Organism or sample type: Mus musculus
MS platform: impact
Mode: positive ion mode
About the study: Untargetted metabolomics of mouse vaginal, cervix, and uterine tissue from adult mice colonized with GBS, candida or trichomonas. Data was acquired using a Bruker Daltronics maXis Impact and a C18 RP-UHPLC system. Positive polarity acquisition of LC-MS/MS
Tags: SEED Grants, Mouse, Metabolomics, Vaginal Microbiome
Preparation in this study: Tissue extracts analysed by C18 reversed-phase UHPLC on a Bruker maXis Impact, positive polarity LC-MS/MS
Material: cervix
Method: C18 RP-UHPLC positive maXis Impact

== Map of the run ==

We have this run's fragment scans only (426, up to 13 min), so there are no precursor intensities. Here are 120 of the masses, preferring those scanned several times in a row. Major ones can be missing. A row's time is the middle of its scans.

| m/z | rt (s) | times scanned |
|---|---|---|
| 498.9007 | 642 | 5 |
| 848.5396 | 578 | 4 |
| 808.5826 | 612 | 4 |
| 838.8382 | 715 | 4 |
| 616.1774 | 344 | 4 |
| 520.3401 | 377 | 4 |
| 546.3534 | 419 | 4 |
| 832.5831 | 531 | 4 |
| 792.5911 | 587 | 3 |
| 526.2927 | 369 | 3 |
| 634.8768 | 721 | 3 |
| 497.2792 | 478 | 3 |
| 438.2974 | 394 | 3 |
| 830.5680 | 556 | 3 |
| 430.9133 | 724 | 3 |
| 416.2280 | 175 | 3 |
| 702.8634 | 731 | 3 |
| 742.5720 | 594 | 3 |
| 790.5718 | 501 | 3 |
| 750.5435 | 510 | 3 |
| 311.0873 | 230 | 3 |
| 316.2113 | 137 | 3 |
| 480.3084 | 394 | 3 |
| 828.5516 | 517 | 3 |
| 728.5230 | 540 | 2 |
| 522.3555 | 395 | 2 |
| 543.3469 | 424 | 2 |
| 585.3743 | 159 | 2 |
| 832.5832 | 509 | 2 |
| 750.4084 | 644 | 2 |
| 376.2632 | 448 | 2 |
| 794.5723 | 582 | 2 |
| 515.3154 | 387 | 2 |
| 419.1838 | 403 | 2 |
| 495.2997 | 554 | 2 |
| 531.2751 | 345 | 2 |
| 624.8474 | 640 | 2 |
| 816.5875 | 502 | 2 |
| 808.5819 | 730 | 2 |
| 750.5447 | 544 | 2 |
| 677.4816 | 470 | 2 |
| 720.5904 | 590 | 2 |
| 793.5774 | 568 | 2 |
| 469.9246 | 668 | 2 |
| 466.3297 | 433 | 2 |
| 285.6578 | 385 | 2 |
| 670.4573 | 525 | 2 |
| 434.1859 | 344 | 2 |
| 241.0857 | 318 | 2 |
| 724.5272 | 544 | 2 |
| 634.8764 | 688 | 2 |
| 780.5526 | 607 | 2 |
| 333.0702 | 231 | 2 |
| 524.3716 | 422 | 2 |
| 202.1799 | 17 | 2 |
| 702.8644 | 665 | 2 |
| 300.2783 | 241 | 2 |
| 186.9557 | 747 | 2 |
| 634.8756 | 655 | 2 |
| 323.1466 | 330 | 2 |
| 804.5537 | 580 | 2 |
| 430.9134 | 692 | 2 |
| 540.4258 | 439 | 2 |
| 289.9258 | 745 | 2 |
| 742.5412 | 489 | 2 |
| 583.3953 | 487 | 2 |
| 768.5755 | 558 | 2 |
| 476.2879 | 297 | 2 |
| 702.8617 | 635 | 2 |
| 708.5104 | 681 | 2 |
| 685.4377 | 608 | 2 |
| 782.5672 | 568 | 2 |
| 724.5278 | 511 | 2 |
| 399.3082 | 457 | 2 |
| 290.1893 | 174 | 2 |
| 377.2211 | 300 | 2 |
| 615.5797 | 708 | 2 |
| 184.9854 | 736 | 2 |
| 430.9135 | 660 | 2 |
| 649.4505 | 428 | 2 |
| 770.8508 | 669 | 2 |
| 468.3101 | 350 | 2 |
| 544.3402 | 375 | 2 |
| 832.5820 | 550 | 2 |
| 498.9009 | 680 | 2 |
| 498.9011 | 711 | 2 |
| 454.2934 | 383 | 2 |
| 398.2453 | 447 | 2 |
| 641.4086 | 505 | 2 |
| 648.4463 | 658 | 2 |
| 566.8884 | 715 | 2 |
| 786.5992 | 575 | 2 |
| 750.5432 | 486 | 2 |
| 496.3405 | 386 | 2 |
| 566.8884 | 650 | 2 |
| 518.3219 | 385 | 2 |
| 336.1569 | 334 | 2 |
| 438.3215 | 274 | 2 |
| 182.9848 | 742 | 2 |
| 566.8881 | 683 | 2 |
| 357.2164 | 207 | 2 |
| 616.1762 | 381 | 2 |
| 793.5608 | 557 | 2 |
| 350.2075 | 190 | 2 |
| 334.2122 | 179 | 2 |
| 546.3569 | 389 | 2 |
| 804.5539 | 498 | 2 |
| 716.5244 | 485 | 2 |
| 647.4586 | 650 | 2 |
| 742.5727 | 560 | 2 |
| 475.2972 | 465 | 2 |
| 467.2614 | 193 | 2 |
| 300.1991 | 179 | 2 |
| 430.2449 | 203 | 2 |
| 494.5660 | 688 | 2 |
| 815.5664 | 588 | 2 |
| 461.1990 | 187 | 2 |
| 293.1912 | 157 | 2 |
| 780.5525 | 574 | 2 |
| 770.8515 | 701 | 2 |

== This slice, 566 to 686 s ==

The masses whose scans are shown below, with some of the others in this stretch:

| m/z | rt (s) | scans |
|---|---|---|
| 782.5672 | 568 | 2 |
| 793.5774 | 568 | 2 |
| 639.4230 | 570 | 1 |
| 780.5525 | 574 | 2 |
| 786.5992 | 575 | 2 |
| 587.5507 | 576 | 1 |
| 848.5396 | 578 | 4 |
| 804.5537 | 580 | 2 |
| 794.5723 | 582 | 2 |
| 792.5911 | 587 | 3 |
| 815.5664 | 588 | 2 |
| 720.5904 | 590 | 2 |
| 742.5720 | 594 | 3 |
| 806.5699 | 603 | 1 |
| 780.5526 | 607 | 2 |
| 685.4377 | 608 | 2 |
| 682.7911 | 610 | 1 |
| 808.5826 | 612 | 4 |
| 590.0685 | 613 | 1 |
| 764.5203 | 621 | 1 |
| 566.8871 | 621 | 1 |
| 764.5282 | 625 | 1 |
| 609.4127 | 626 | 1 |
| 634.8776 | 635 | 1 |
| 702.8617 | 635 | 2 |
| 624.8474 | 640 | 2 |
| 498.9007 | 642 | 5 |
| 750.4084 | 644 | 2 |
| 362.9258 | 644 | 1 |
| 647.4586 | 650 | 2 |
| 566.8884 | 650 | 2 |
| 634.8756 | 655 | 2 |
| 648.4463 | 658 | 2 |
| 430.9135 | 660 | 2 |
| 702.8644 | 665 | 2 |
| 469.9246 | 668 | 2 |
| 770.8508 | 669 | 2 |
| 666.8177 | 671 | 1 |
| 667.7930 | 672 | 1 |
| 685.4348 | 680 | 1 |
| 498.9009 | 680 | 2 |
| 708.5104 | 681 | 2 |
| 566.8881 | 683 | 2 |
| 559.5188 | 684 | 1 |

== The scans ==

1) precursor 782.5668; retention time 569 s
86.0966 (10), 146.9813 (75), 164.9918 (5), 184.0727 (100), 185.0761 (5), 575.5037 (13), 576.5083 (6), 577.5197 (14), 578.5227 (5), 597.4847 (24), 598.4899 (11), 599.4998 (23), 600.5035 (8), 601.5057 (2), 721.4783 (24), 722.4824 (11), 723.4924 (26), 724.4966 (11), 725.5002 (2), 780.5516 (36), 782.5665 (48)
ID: Best ion formula, uncertain: C42H82NNaO8P+. Confidence 0.86. Class: Glycerophospholipids.
Peaks:
782.5665 = C42H82NNaO8P+ precursor
723.4924 = C39H73NaO8P+ (loss of C3H9N)
577.5197 = C37H69O4+
164.9918 = C2H7NaO5P+
146.9813 = C2H5NaO4P+
86.0966 = C5H12N+

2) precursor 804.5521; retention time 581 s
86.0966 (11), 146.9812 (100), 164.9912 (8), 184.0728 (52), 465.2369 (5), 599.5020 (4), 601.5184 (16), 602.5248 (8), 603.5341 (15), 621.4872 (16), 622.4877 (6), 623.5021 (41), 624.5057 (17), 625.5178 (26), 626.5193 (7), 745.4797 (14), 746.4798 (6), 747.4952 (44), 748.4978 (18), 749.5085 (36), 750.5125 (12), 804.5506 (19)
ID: Best ion formula, uncertain: C46H79NO8P+. This scan alone may not settle the call. Confidence 0.83.
Peaks:
804.5506 = C46H79NO8P+ precursor
749.5085 = C43H74O8P+ (loss of C3H5N)
747.4952 = C43H72O8P+ (loss of C3H7N)
745.4797 = C43H70O8P+ (loss of C3H9N)
603.5341 = C39H71O4+
602.5248 = C35H73NO4P+
601.5184 = C39H69O4+
465.2369 = C25H38O6P+
86.0966 = C5H12N+

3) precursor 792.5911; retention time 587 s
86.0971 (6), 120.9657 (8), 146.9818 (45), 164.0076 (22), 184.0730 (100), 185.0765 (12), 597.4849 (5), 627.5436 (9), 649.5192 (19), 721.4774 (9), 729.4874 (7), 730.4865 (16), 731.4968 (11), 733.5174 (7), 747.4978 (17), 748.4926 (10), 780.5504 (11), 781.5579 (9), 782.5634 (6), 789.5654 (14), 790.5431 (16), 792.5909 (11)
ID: The ion is C46H83NO7P+. This scan alone may not settle the call.

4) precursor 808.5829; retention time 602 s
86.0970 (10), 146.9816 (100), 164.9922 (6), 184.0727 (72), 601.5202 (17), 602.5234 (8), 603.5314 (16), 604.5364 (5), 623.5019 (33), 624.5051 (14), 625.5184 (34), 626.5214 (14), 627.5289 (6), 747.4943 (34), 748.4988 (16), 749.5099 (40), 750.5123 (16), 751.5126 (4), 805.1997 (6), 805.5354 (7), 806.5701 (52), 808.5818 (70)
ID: Best ion formula, uncertain: C44H84NNaO8P+. Confidence 0.90. Class: Glycerophospholipids. This scan alone may not settle the call.
Peaks:
808.5818 = C44H84NNaO8P+ precursor
749.5099 = C41H75NaO8P+ (loss of C3H9N)
601.5202 = C39H69O4+
164.9922 = C2H7NaO5P+
146.9816 = C2H5NaO4P+
86.0970 = C5H12N+

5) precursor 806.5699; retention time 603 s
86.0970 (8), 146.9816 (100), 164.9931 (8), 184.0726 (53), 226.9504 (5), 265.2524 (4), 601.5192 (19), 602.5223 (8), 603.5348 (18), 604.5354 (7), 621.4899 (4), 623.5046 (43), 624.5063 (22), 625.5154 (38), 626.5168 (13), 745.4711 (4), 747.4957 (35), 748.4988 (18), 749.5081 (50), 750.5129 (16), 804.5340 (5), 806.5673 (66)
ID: Best ion formula, uncertain: C46H81NO8P+. Confidence 0.63.
Peaks:
806.5673 = C46H81NO8P+ precursor
749.5081 = C43H74O8P+ (loss of C3H7N)
748.4988 = C43H73O8P+•
747.4957 = C43H72O8P+ (loss of C3H9N)
623.5046 = C41H67O4+
603.5348 = C39H71O4+
601.5192 = C39H69O4+
86.0970 = C5H12N+

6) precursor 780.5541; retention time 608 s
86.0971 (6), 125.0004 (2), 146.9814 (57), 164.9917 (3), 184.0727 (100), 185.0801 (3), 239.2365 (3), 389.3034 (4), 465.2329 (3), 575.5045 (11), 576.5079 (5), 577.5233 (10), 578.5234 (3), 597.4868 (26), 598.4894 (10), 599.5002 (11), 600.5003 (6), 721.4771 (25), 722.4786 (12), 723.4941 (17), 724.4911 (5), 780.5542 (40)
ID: Best ion formula, uncertain: C42H80NNaO8P+. Confidence 0.62. Class: Glycerophospholipids.
Peaks:
780.5542 = C42H80NNaO8P+ precursor
724.4911 = C38H72NNaO8P+ (loss of C4H8)
723.4941 = C39H73NaO8P+ (loss of C3H7N)
721.4771 = C39H71NaO8P+ (loss of C3H9N)
577.5233 = C40H67NO+•
575.5045 = C37H67O4+
146.9814 = C2H5NaO4P+
86.0971 = C5H12N+

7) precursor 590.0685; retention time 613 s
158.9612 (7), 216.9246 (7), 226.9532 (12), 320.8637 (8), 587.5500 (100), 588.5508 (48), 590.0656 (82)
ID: Likely inorganic or metal-containing ion. This scan alone may not settle the call. Confidence 0.78.

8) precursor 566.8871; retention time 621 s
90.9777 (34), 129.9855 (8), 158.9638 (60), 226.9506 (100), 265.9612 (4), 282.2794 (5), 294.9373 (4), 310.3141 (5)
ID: Likely salt cluster ion. Confidence 0.80.

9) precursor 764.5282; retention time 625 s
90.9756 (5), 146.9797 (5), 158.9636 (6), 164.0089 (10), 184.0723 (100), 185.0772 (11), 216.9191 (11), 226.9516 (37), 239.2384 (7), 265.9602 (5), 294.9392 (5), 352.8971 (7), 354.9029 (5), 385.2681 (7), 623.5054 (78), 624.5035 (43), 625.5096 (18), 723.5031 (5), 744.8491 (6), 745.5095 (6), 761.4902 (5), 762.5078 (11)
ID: Best ion formula, uncertain: C43H75NO8P+. This scan alone may not settle the call. Confidence 0.86.
Peaks:
623.5054 = C41H67O4+

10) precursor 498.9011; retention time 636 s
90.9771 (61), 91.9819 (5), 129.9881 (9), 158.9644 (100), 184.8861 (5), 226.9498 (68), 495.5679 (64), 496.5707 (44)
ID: Likely salt cluster ion. Confidence 0.80.

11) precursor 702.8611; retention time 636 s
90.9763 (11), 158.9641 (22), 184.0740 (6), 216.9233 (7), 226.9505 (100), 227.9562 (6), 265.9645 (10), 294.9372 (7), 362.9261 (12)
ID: Likely salt cluster ion. This scan alone may not settle the call. Confidence 0.78.

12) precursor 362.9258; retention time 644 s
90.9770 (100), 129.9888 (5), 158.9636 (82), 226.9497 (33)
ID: Likely salt cluster ion. Confidence 0.80.

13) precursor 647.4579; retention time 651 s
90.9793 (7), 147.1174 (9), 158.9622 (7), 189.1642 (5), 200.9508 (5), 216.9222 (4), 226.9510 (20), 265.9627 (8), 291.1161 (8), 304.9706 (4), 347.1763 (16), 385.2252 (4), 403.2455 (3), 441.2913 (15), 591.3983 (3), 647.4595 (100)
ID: Likely formula C42H63O3P ([M+H]+, ion C42H64O3P+).

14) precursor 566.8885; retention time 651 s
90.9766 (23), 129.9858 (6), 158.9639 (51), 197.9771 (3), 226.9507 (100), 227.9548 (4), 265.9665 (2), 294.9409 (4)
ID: Likely salt cluster ion. Confidence 0.80.

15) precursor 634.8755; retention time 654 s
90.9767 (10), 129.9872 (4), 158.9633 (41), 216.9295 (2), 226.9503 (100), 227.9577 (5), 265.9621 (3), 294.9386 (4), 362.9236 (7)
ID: Likely salt cluster ion. Confidence 0.80.

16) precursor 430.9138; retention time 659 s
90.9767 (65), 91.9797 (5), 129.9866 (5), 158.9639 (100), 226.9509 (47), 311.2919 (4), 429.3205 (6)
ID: Likely salt cluster ion. Confidence 0.84.

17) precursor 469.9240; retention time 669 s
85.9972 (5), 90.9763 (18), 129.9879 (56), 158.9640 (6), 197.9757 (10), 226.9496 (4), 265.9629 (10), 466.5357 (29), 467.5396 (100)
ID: Likely inorganic or metal-containing ion. Confidence 0.80.

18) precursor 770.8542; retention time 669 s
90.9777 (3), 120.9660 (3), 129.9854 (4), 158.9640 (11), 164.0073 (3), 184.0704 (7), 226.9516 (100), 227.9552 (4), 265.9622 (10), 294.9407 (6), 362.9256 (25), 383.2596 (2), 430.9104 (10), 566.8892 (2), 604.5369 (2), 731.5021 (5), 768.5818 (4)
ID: Likely salt cluster ion. This scan alone may not settle the call. Confidence 0.88.

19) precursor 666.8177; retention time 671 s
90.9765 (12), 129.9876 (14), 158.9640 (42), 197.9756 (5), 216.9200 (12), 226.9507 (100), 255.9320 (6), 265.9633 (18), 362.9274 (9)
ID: Likely inorganic or metal-containing ion. Confidence 0.80.

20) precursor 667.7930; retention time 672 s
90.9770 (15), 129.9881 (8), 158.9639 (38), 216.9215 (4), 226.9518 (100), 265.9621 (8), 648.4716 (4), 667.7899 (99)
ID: Likely inorganic or metal-containing ion. Confidence 0.80.

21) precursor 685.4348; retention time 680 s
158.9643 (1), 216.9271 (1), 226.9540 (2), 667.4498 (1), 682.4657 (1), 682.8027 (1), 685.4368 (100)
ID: The ion is C42H63NaO4P+. Another ion of the same compound would help confirm this.

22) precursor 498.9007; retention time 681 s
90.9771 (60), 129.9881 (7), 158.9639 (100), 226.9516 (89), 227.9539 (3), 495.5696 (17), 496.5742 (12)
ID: Likely salt cluster ion. Confidence 0.96.

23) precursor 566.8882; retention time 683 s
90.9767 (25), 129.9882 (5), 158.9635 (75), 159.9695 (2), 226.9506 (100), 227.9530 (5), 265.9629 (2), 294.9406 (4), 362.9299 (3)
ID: Likely salt cluster ion. Confidence 0.80.

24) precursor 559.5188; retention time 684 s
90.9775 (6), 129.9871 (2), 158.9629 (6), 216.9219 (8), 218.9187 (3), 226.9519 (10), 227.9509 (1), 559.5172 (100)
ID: Likely inorganic or metal-containing ion. Confidence 0.80.

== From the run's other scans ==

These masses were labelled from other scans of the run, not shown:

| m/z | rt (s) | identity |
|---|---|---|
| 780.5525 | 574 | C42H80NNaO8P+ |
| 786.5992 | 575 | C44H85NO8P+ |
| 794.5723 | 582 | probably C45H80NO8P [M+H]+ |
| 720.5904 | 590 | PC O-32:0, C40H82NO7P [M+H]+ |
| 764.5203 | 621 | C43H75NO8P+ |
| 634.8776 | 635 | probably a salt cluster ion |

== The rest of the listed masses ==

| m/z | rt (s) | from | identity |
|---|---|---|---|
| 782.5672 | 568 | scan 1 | tentatively C42H82NNaO8P+ |
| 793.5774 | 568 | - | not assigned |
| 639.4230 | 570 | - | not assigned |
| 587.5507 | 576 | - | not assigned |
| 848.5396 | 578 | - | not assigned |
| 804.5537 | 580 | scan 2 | tentatively C46H79NO8P+ |
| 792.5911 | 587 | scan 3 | probably C46H83NO7P+ |
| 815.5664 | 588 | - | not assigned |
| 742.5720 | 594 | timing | probably [M+Na]+ of the molecule that gives 720.5904 (PC O-32:0) |
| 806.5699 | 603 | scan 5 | tentatively C46H81NO8P+ |
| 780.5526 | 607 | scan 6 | tentatively C42H80NNaO8P+ |
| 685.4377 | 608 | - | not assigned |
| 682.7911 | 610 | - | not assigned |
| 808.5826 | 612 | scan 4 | tentatively C44H84NNaO8P+ |
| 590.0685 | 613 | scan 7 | probably an inorganic or metal-containing ion |
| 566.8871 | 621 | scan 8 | probably a salt cluster ion |
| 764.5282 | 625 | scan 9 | tentatively C43H75NO8P+ |
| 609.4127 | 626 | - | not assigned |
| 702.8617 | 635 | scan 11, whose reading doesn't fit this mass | not assigned |
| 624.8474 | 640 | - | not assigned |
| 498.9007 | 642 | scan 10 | probably a salt cluster ion |
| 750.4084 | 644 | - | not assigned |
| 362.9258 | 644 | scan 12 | probably a salt cluster ion |
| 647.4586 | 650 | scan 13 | probably C42H63O3P [M+H]+ |
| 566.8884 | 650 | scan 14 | probably a salt cluster ion |
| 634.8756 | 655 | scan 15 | probably a salt cluster ion |
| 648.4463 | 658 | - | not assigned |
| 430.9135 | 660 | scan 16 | probably a salt cluster ion |
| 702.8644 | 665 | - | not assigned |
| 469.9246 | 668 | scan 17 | probably an inorganic or metal-containing ion |
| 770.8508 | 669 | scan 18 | probably a salt cluster ion |
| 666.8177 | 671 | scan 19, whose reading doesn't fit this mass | not assigned |
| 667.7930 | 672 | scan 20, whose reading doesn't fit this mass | not assigned |
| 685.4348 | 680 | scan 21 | probably C42H63NaO4P+ |
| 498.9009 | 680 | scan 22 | probably a salt cluster ion |
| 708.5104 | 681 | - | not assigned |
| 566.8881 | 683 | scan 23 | probably a salt cluster ion |
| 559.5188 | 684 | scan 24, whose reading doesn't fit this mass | not assigned |

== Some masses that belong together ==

- At 590 s, 2 masses probably come from one molecule, PC O-32:0 (C40H82NO7P): 720.5904 [M+H]+ and 742.5720 [M+Na]+.